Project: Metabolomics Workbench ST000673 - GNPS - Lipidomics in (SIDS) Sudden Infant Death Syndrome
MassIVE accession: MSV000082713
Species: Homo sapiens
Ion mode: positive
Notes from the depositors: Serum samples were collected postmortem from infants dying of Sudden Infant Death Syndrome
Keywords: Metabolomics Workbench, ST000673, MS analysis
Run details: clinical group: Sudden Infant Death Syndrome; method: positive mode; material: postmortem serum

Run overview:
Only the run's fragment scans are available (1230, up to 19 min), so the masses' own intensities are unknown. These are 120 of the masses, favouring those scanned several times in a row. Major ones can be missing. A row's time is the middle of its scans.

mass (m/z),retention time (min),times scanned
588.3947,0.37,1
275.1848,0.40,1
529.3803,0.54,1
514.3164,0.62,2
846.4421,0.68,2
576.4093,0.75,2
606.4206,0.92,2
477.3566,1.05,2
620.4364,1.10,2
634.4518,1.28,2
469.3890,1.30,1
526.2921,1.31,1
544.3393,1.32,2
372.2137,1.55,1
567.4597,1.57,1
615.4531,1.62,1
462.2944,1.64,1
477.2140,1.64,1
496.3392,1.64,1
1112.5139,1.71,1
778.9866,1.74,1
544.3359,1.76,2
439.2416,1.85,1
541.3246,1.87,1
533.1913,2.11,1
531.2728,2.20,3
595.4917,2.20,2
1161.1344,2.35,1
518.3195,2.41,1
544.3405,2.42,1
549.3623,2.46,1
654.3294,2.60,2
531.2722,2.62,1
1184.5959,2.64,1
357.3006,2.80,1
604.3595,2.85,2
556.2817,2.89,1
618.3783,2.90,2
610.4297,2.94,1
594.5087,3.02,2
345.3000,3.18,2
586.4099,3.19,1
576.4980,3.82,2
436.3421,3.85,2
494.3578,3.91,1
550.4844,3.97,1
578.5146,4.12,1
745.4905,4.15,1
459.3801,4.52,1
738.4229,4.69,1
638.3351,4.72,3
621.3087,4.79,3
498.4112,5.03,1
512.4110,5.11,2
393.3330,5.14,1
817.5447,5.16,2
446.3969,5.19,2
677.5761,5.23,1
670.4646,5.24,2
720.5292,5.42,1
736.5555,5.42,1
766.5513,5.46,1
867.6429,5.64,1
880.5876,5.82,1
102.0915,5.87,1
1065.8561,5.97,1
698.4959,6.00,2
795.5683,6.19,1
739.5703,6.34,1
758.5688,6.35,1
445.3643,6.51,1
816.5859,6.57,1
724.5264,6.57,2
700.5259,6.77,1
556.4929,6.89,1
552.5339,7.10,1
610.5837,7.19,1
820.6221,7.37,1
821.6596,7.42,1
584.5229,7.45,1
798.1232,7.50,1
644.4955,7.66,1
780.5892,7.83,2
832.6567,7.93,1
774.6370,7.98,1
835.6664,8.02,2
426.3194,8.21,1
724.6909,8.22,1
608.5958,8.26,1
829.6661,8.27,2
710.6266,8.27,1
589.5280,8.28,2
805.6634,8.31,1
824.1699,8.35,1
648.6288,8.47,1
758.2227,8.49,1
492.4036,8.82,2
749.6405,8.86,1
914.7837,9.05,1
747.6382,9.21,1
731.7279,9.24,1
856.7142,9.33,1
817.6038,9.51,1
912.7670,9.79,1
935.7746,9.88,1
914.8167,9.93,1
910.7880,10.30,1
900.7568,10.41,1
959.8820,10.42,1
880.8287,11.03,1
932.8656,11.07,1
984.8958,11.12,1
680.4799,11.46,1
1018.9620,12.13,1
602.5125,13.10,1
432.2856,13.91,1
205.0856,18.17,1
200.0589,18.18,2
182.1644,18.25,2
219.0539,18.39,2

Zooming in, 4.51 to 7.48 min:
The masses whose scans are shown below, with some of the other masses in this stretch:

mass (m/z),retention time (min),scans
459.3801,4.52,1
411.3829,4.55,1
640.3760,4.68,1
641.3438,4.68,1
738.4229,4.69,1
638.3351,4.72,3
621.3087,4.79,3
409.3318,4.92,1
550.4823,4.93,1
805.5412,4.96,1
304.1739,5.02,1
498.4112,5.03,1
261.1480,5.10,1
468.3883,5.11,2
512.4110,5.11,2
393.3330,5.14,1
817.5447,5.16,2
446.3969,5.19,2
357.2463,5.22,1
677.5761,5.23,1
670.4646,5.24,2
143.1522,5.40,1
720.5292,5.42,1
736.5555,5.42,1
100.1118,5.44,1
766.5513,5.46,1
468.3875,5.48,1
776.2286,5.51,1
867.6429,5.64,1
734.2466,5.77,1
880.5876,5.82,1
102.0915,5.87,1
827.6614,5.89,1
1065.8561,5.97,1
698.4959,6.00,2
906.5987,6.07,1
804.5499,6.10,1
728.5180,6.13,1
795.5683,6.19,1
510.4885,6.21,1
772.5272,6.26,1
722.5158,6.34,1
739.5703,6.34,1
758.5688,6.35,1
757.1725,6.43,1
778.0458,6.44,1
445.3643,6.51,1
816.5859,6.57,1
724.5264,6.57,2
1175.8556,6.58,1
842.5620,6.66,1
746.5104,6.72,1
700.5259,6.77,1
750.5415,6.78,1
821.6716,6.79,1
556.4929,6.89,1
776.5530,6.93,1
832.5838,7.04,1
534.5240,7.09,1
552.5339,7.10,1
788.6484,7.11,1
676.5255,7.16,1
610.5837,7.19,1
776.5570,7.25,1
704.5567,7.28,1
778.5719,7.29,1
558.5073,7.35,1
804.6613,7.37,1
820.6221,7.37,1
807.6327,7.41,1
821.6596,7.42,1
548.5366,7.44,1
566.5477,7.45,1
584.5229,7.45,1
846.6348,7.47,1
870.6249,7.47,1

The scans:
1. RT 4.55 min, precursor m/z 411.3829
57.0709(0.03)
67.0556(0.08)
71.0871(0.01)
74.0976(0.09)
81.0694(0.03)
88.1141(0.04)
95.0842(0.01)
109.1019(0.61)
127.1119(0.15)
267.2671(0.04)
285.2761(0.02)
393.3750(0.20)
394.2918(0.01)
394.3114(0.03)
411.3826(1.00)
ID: Ion formula C26H51O3+; adduct and structure open. Confidence 1.00. Likely class: Fatty Acyls.
Peak formulas, by exact mass:
411.3826: C26H51O3+ (precursor)
393.3750: C26H49O2+ loss of H2O
267.2671: C18H35O+
127.1119: C8H15O+
109.1019: C8H13+
81.0694: C6H9+
57.0709: C4H9+

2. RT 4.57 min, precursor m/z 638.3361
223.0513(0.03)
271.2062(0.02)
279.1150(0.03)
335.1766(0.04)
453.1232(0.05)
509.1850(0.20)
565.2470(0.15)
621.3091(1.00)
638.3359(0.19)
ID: Best ion formula, uncertain: C33H54NO7P2+. Confidence 0.59.
Chance of each structure for C33H50O7P2 [M+NH4]+:
CC(C)(C)c1ccc(OP2OCC3(CO2)COP(=O)(Oc2ccc(C(C)(C)C)cc2C(C)(C)C)OC3)c(C(C)(C)C)c1 37%
other 63%
Peak formulas, by exact mass:
638.3359: C33H54NO7P2+ (precursor)
621.3091: C33H51O7P2+ loss of NH3
565.2470: C29H43O7P2+ loss of C4H11N
509.1850: C25H35O7P2+
453.1232: C21H27O7P2+

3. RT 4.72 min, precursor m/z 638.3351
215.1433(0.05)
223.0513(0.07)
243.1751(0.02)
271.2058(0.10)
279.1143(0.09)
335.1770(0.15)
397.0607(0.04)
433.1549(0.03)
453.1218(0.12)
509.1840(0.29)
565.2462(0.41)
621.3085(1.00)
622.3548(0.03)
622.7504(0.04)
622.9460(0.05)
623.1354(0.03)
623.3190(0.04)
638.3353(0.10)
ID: Best ion formula, uncertain: C33H54NO7P2+. Confidence 0.59.
Chance of each structure for C33H50O7P2 [M+NH4]+:
CC(C)(C)c1ccc(OP2OCC3(CO2)COP(=O)(Oc2ccc(C(C)(C)C)cc2C(C)(C)C)OC3)c(C(C)(C)C)c1 38%
other 62%
Peak formulas, by exact mass:
638.3353: C33H54NO7P2+ (precursor)
621.3085: C33H51O7P2+ loss of NH3
565.2462: C29H43O7P2+ loss of C4H11N
509.1840: C25H35O7P2+
453.1218: C21H27O7P2+
397.0607: C17H19O7P2+
279.1143: C15H20O3P+
271.2058: C19H27O+
223.0513: C11H12O3P+
215.1433: C15H19O+

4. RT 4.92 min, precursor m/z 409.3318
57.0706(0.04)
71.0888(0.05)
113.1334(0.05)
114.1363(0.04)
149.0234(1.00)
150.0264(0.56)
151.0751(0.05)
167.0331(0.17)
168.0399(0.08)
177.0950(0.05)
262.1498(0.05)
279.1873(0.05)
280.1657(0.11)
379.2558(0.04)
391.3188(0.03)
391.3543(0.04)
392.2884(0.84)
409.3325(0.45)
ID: Low-mass fragments fit 168.0399 C6H6N3O3+, 113.1334 C8H17+.

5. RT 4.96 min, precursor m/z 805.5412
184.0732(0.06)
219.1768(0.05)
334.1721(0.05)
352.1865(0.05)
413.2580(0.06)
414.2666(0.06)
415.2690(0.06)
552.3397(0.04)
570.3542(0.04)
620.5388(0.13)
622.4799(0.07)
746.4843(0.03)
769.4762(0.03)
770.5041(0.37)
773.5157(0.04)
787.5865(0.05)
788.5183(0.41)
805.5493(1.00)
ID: Losses from the precursor: NH3 to 788.5183, H2O + NH3 to 770.5041.

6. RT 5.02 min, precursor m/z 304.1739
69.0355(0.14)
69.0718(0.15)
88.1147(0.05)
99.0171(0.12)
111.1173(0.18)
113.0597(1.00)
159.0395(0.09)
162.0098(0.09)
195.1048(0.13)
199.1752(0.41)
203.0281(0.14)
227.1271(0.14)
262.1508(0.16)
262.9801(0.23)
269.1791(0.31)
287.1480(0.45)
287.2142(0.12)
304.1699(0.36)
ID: Losses from the precursor: NH3 to 287.1480. Low-mass fragments fit 111.1173 C8H15+.

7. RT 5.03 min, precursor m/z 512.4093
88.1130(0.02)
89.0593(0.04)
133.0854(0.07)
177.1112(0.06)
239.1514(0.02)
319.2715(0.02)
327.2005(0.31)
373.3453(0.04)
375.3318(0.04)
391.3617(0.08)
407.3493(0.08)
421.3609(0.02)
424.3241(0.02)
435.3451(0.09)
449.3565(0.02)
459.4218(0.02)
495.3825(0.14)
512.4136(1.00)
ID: Losses from the precursor: NH3 to 495.3825. Low-mass fragments fit 89.0593 C4H9O2+, 88.1130 C5H14N+.

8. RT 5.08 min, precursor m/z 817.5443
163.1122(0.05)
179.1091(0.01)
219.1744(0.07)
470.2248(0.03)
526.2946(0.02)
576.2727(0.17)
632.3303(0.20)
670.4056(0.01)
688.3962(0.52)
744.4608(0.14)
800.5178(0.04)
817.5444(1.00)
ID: Best ion formula, uncertain: C48H73N4O7+. This scan alone may not settle the call. Confidence 0.68.
Peak formulas, by exact mass:
817.5444: C48H73N4O7+ (precursor)
800.5178: C48H70N3O7+ loss of NH3
744.4608: C44H62N3O7+ loss of C4H11N
688.3962: C40H54N3O7+
632.3303: C36H46N3O7+
576.2727: C32H38N3O7+
219.1744: C15H23O+
163.1122: C11H15O+

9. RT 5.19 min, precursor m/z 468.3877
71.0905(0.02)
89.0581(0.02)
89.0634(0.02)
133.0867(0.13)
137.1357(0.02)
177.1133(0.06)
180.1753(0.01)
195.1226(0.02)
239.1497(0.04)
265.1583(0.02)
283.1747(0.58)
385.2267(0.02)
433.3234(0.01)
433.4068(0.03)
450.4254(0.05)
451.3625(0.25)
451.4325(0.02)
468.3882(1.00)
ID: [M+NH4]+ of C24H50O7; a weak lead is Hexaethylene glycol monododecyl ether, CCCCCCCCCCCCOCCOCCOCCOCCOCCOCCO or something close to it. Confidence 0.51. Likely class: Organooxygen compounds.
Chance of each structure for C24H50O7 [M+NH4]+:
Hexaethylene glycol monododecyl ether, CCCCCCCCCCCCOCCOCCOCCOCCOCCOCCO 28%
CCCCCCCCCCC(C)OCCOCCOCCOCCOCCOCCO (in silico) 4%
CCCCCCCC(CCCC)OCCOCCOCCOCCOCCOCCO 3%
other 65%
Peak formulas, by exact mass:
468.3882: C24H54NO7+ (precursor)
451.3625: C24H51O7+ loss of NH3
283.1747: C12H27O7+
239.1497: C10H23O6+

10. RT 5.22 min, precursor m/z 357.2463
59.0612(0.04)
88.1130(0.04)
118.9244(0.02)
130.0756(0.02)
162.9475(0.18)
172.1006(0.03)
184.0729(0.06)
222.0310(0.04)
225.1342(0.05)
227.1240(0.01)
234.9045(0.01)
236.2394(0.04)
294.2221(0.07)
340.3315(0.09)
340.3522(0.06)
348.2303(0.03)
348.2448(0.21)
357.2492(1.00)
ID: Low-mass fragments fit 88.1130 C5H14N+, 59.0612 C2H7N2+.

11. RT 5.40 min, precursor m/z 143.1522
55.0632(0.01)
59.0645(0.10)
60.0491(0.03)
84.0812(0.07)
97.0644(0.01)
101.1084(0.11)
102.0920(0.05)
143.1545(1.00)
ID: Unknown.

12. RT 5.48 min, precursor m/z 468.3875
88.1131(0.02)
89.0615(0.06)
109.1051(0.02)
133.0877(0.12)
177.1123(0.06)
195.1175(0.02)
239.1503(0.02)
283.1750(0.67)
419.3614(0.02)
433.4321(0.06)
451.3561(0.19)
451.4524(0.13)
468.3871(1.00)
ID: [M+NH4]+ of C24H50O7; a weak lead is Hexaethylene glycol monododecyl ether, CCCCCCCCCCCCOCCOCCOCCOCCOCCOCCO or something close to it. Confidence 0.51. Likely class: Organooxygen compounds.
Chance of each structure for C24H50O7 [M+NH4]+:
Hexaethylene glycol monododecyl ether, CCCCCCCCCCCCOCCOCCOCCOCCOCCOCCO 28%
CCCCCCCCCCC(C)OCCOCCOCCOCCOCCOCCO (in silico) 4%
CCCCCCCC(CCCC)OCCOCCOCCOCCOCCOCCO 3%
other 65%
Peak formulas, by exact mass:
468.3871: C24H54NO7+ (precursor)
283.1750: C12H27O7+

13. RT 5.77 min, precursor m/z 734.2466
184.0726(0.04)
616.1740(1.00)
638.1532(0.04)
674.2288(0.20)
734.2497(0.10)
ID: Formula candidates: C29H45NNaO19+ 0.17; C24H49NO22P+ 0.11. Losses from the precursor: C2H4O2 to 674.2288.

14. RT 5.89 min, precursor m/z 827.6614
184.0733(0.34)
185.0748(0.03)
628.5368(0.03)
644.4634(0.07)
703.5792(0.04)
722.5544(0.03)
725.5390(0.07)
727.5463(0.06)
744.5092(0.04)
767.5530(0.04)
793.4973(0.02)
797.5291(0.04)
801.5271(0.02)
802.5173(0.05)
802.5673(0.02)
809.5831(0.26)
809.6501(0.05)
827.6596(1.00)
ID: Best ion formula, uncertain: C47H92N2O7P+.
Peak formulas, by exact mass:
827.6596: C47H92N2O7P+ (precursor)
809.6501: C47H90N2O6P+ loss of H2O
725.5390: C41H76NO7P+•
644.4634: C35H67NO7P+
184.0733: C5H15NO4P+

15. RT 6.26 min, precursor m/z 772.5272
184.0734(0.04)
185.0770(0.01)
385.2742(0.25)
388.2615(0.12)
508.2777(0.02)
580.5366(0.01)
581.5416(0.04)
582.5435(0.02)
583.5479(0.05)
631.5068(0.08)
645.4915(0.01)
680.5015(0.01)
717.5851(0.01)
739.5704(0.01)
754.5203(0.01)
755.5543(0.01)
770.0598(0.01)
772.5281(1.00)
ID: Ion formula C45H75NO7P+; adduct and structure open. Confidence 0.99. Likely class: Glycerophospholipids.
Peak formulas, by exact mass:
772.5281: C45H75NO7P+ (precursor)
754.5203: C45H73NO6P+ loss of H2O
583.5479: C40H71O2+
184.0734: C5H15NO4P+

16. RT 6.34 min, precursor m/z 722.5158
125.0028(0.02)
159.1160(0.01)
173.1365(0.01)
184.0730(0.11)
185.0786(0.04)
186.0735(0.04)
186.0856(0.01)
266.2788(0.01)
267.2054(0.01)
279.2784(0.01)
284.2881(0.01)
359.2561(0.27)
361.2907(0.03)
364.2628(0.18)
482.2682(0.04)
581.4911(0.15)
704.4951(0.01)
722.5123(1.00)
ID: Ion formula C41H73NO7P+; adduct and structure open. Confidence 1.00. Likely class: Glycerophospholipids.
Peak formulas, by exact mass:
722.5123: C41H73NO7P+ (precursor)
482.2682: C25H41NO6P+
361.2907: C27H37+
359.2561: C23H35O3+
184.0730: C5H15NO4P+

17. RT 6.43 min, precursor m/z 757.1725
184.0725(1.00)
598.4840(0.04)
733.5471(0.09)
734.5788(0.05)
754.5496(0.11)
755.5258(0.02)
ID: Formula candidates: C22H37N4O25+ 0.09.

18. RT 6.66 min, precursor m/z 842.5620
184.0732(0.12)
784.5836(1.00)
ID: Best ion formula, uncertain: C47H82NNaO8P+. Another ion of the same compound would help confirm this.

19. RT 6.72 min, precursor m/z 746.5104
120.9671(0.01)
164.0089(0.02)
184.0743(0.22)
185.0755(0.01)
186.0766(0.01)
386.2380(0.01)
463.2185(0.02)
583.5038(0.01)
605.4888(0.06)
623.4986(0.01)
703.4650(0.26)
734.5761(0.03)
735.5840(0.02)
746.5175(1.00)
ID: The ion is best explained as C43H73NO7P+.
Peak formulas, by exact mass:
746.5175: C43H73NO7P+ (precursor)
184.0743: C5H15NO4P+

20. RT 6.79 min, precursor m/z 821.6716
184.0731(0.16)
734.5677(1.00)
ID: Ion formula C45H94N2O8P+; adduct and structure open. Confidence 0.97. Likely class: Glycerophospholipids.
Peak formulas, by exact mass:
734.5677: C40H81NO8P+ loss of C5H13N
184.0731: C5H15NO4P+

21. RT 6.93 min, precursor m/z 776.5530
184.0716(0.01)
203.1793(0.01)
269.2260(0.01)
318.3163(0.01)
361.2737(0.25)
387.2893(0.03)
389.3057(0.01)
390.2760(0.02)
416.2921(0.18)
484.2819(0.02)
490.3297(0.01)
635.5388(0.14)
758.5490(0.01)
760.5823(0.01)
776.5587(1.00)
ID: Likely formula C45H78NO7P ([M+H]+, ion C45H79NO7P+). Confidence 0.97. Likely class: Glycerophospholipids.
Peak formulas, by exact mass:
776.5587: C45H79NO7P+ (precursor)
758.5490: C45H77NO6P+ loss of H2O
484.2819: C25H43NO6P+
416.2921: C22H43NO4P+
390.2760: C20H41NO4P+
387.2893: C25H39O3+
361.2737: C23H37O3+

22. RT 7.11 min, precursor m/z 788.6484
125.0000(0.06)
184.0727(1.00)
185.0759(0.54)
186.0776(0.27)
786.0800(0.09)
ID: Lipid: PC O-37:1 (C45H90NO7P, [M+H]+).
Peak formulas, by exact mass:
184.0727: C5H15NO4P+
125.0000: C2H6O4P+

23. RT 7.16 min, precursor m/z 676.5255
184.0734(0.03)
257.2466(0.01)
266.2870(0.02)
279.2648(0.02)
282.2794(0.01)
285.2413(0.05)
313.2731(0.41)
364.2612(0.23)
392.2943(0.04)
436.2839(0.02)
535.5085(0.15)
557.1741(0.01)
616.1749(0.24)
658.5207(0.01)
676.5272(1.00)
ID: Ion formula C37H75NO7P+; adduct and structure open. Confidence 0.96. Likely class: Glycerophospholipids.
Peak formulas, by exact mass:
676.5272: C37H75NO7P+ (precursor)
535.5085: C35H67O3+
436.2839: C21H43NO6P+
392.2943: C20H43NO4P+
364.2612: C18H39NO4P+
313.2731: C19H37O3+
285.2413: C17H33O3+
184.0734: C5H15NO4P+

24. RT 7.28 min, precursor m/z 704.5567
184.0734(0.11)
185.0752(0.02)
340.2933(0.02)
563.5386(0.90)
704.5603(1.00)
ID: Ion formula C39H79NO7P+; adduct and structure open. Confidence 0.99. Likely class: Glycerophospholipids.
Peak formulas, by exact mass:
704.5603: C39H79NO7P+ (precursor)
563.5386: C37H71O3+
184.0734: C5H15NO4P+

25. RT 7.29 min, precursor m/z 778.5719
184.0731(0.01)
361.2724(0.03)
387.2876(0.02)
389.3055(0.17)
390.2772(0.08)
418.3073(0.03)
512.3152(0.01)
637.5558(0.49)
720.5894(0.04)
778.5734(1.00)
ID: Likely formula C45H80NO7P ([M+H]+, ion C45H81NO7P+). Confidence 0.97. Likely class: Glycerophospholipids.
Peak formulas, by exact mass:
778.5734: C45H81NO7P+ (precursor)
637.5558: C43H73O3+
418.3073: C22H45NO4P+
389.3055: C25H41O3+
361.2724: C23H37O3+

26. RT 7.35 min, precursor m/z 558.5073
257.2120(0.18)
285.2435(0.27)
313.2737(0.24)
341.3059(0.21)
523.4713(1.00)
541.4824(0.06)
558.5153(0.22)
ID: DG 30:0, C33H64O5, [M+NH4]+; diacylglycerol by its class-specific fragments.
Peak formulas, by exact mass:
558.5153: C33H68NO5+ (precursor)
541.4824: C33H65O5+ loss of NH3
523.4713: C33H63O4+ loss of H2O + NH3
341.3059: C21H41O3+
313.2737: C19H37O3+
285.2435: C17H33O3+
257.2120: C15H29O3+

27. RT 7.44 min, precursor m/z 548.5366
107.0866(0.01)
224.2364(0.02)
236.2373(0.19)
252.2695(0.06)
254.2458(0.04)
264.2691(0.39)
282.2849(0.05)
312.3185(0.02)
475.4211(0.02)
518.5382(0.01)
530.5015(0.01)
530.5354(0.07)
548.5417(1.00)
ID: Ion formula C36H70NO2+; adduct and structure open. Confidence 1.00. Likely class: Sphingolipids.
Peak formulas, by exact mass:
548.5417: C36H70NO2+ (precursor)
264.2691: C18H34N+
252.2695: C17H34N+
236.2373: C16H30N+
224.2364: C15H30N+

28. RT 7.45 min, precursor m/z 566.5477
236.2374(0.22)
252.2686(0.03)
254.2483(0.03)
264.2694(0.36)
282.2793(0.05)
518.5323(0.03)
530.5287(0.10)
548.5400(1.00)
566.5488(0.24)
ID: Level 3: Cer 36:1;O2 | C36H71NO3 | [M+H]+.
Peak formulas, by exact mass:
566.5488: C36H72NO3+ (precursor)
548.5400: C36H70NO2+ loss of H2O
530.5287: C36H68NO+ loss of 2 H2O
282.2793: C18H36NO+
264.2694: C18H34N+
236.2374: C16H30N+

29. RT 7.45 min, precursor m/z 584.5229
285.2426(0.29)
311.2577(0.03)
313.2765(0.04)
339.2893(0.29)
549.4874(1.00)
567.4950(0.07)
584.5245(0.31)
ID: DG 14:0_18:1, C35H66O5, [M+NH4]+; diacylglycerol by its class-specific fragments. Double-bond positions are not determined.
Peak formulas, by exact mass:
584.5245: C35H70NO5+ (precursor)
567.4950: C35H67O5+ loss of NH3
549.4874: C35H65O4+ loss of H2O + NH3
339.2893: C21H39O3+
285.2426: C17H33O3+

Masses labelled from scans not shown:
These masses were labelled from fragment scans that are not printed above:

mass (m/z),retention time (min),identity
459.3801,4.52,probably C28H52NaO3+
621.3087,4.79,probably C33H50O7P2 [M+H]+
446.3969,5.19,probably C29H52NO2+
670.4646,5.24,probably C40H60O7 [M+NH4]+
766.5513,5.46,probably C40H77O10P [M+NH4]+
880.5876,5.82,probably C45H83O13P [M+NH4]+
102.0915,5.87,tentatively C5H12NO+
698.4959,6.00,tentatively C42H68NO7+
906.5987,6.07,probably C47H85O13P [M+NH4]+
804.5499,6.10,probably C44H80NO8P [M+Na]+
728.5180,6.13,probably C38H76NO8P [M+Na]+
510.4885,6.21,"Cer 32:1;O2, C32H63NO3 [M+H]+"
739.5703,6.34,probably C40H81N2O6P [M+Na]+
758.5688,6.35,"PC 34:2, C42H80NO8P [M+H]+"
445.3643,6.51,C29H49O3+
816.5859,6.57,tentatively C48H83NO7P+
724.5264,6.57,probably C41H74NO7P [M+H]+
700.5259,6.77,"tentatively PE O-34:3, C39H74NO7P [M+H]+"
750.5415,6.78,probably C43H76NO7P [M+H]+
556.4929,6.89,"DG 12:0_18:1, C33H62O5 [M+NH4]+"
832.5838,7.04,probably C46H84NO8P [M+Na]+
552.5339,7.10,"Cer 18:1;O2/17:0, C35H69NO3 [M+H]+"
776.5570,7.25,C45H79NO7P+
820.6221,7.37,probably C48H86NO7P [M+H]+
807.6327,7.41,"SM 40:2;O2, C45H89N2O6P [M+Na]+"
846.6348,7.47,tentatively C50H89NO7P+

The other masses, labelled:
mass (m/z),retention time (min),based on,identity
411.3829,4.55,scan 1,C26H51O3+
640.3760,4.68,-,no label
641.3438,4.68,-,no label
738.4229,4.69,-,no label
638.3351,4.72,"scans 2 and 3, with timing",probably [M+NH4]+ of the molecule that gives 621.3087 (C33H50O7P2)
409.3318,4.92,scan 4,no label
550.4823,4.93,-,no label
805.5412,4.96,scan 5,no label
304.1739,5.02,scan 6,no label
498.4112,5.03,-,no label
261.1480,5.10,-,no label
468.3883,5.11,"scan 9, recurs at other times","tentatively Hexaethylene glycol monododecyl ether or an isomer, C24H50O7 [M+NH4]+, usually a lab contaminant (perhaps background, or a peak's tail)"
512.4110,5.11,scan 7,no label
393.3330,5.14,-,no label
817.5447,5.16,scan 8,tentatively C48H73N4O7+
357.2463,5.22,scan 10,no label
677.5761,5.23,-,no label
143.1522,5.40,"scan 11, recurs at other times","no label (perhaps background, or a peak's tail)"
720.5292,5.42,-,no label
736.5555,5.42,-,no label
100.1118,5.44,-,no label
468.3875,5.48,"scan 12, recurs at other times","tentatively Hexaethylene glycol monododecyl ether or an isomer, C24H50O7 [M+NH4]+, usually a lab contaminant (perhaps background, or a peak's tail)"
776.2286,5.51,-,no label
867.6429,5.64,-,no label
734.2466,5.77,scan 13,no label
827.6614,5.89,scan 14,tentatively C47H92N2O7P+
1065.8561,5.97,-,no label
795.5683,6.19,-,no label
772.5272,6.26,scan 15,C45H75NO7P+
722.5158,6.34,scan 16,C41H73NO7P+
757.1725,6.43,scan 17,no label
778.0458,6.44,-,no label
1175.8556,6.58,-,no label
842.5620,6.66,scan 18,tentatively C47H82NNaO8P+
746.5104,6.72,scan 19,C43H73NO7P+
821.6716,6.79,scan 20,C45H94N2O8P+
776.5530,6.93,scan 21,probably C45H78NO7P [M+H]+
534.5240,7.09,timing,probably [M+H-H2O]+ of the molecule that gives 552.5339 (Cer 18:1;O2/17:0)
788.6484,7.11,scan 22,"PC O-37:1, C45H90NO7P [M+H]+"
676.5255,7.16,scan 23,C37H75NO7P+
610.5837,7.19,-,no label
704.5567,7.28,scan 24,C39H79NO7P+
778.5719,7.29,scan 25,probably C45H80NO7P [M+H]+
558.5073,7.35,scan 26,"DG 30:0, C33H64O5 [M+NH4]+"
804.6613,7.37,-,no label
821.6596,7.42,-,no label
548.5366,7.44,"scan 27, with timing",probably [M+H-H2O]+ of the molecule that gives 566.5477 (Cer 36:1;O2)
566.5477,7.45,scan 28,"Cer 36:1;O2, C36H71NO3 [M+H]+"
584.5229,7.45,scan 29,"DG 14:0_18:1, C35H66O5 [M+NH4]+"
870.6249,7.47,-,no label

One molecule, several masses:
- At 4.79 min, 2 masses probably come from one molecule, C33H50O7P2: 621.3087 [M+H]+ and 638.3351 [M+NH4]+.
- At 7.10 min, 2 masses probably come from one molecule, Cer 18:1;O2/17:0 (C35H69NO3): 552.5339 [M+H]+ and 534.5240 [M+H-H2O]+.
- At 7.45 min, 2 masses probably come from one molecule, Cer 36:1;O2 (C36H71NO3): 566.5477 [M+H]+ and 548.5366 [M+H-H2O]+.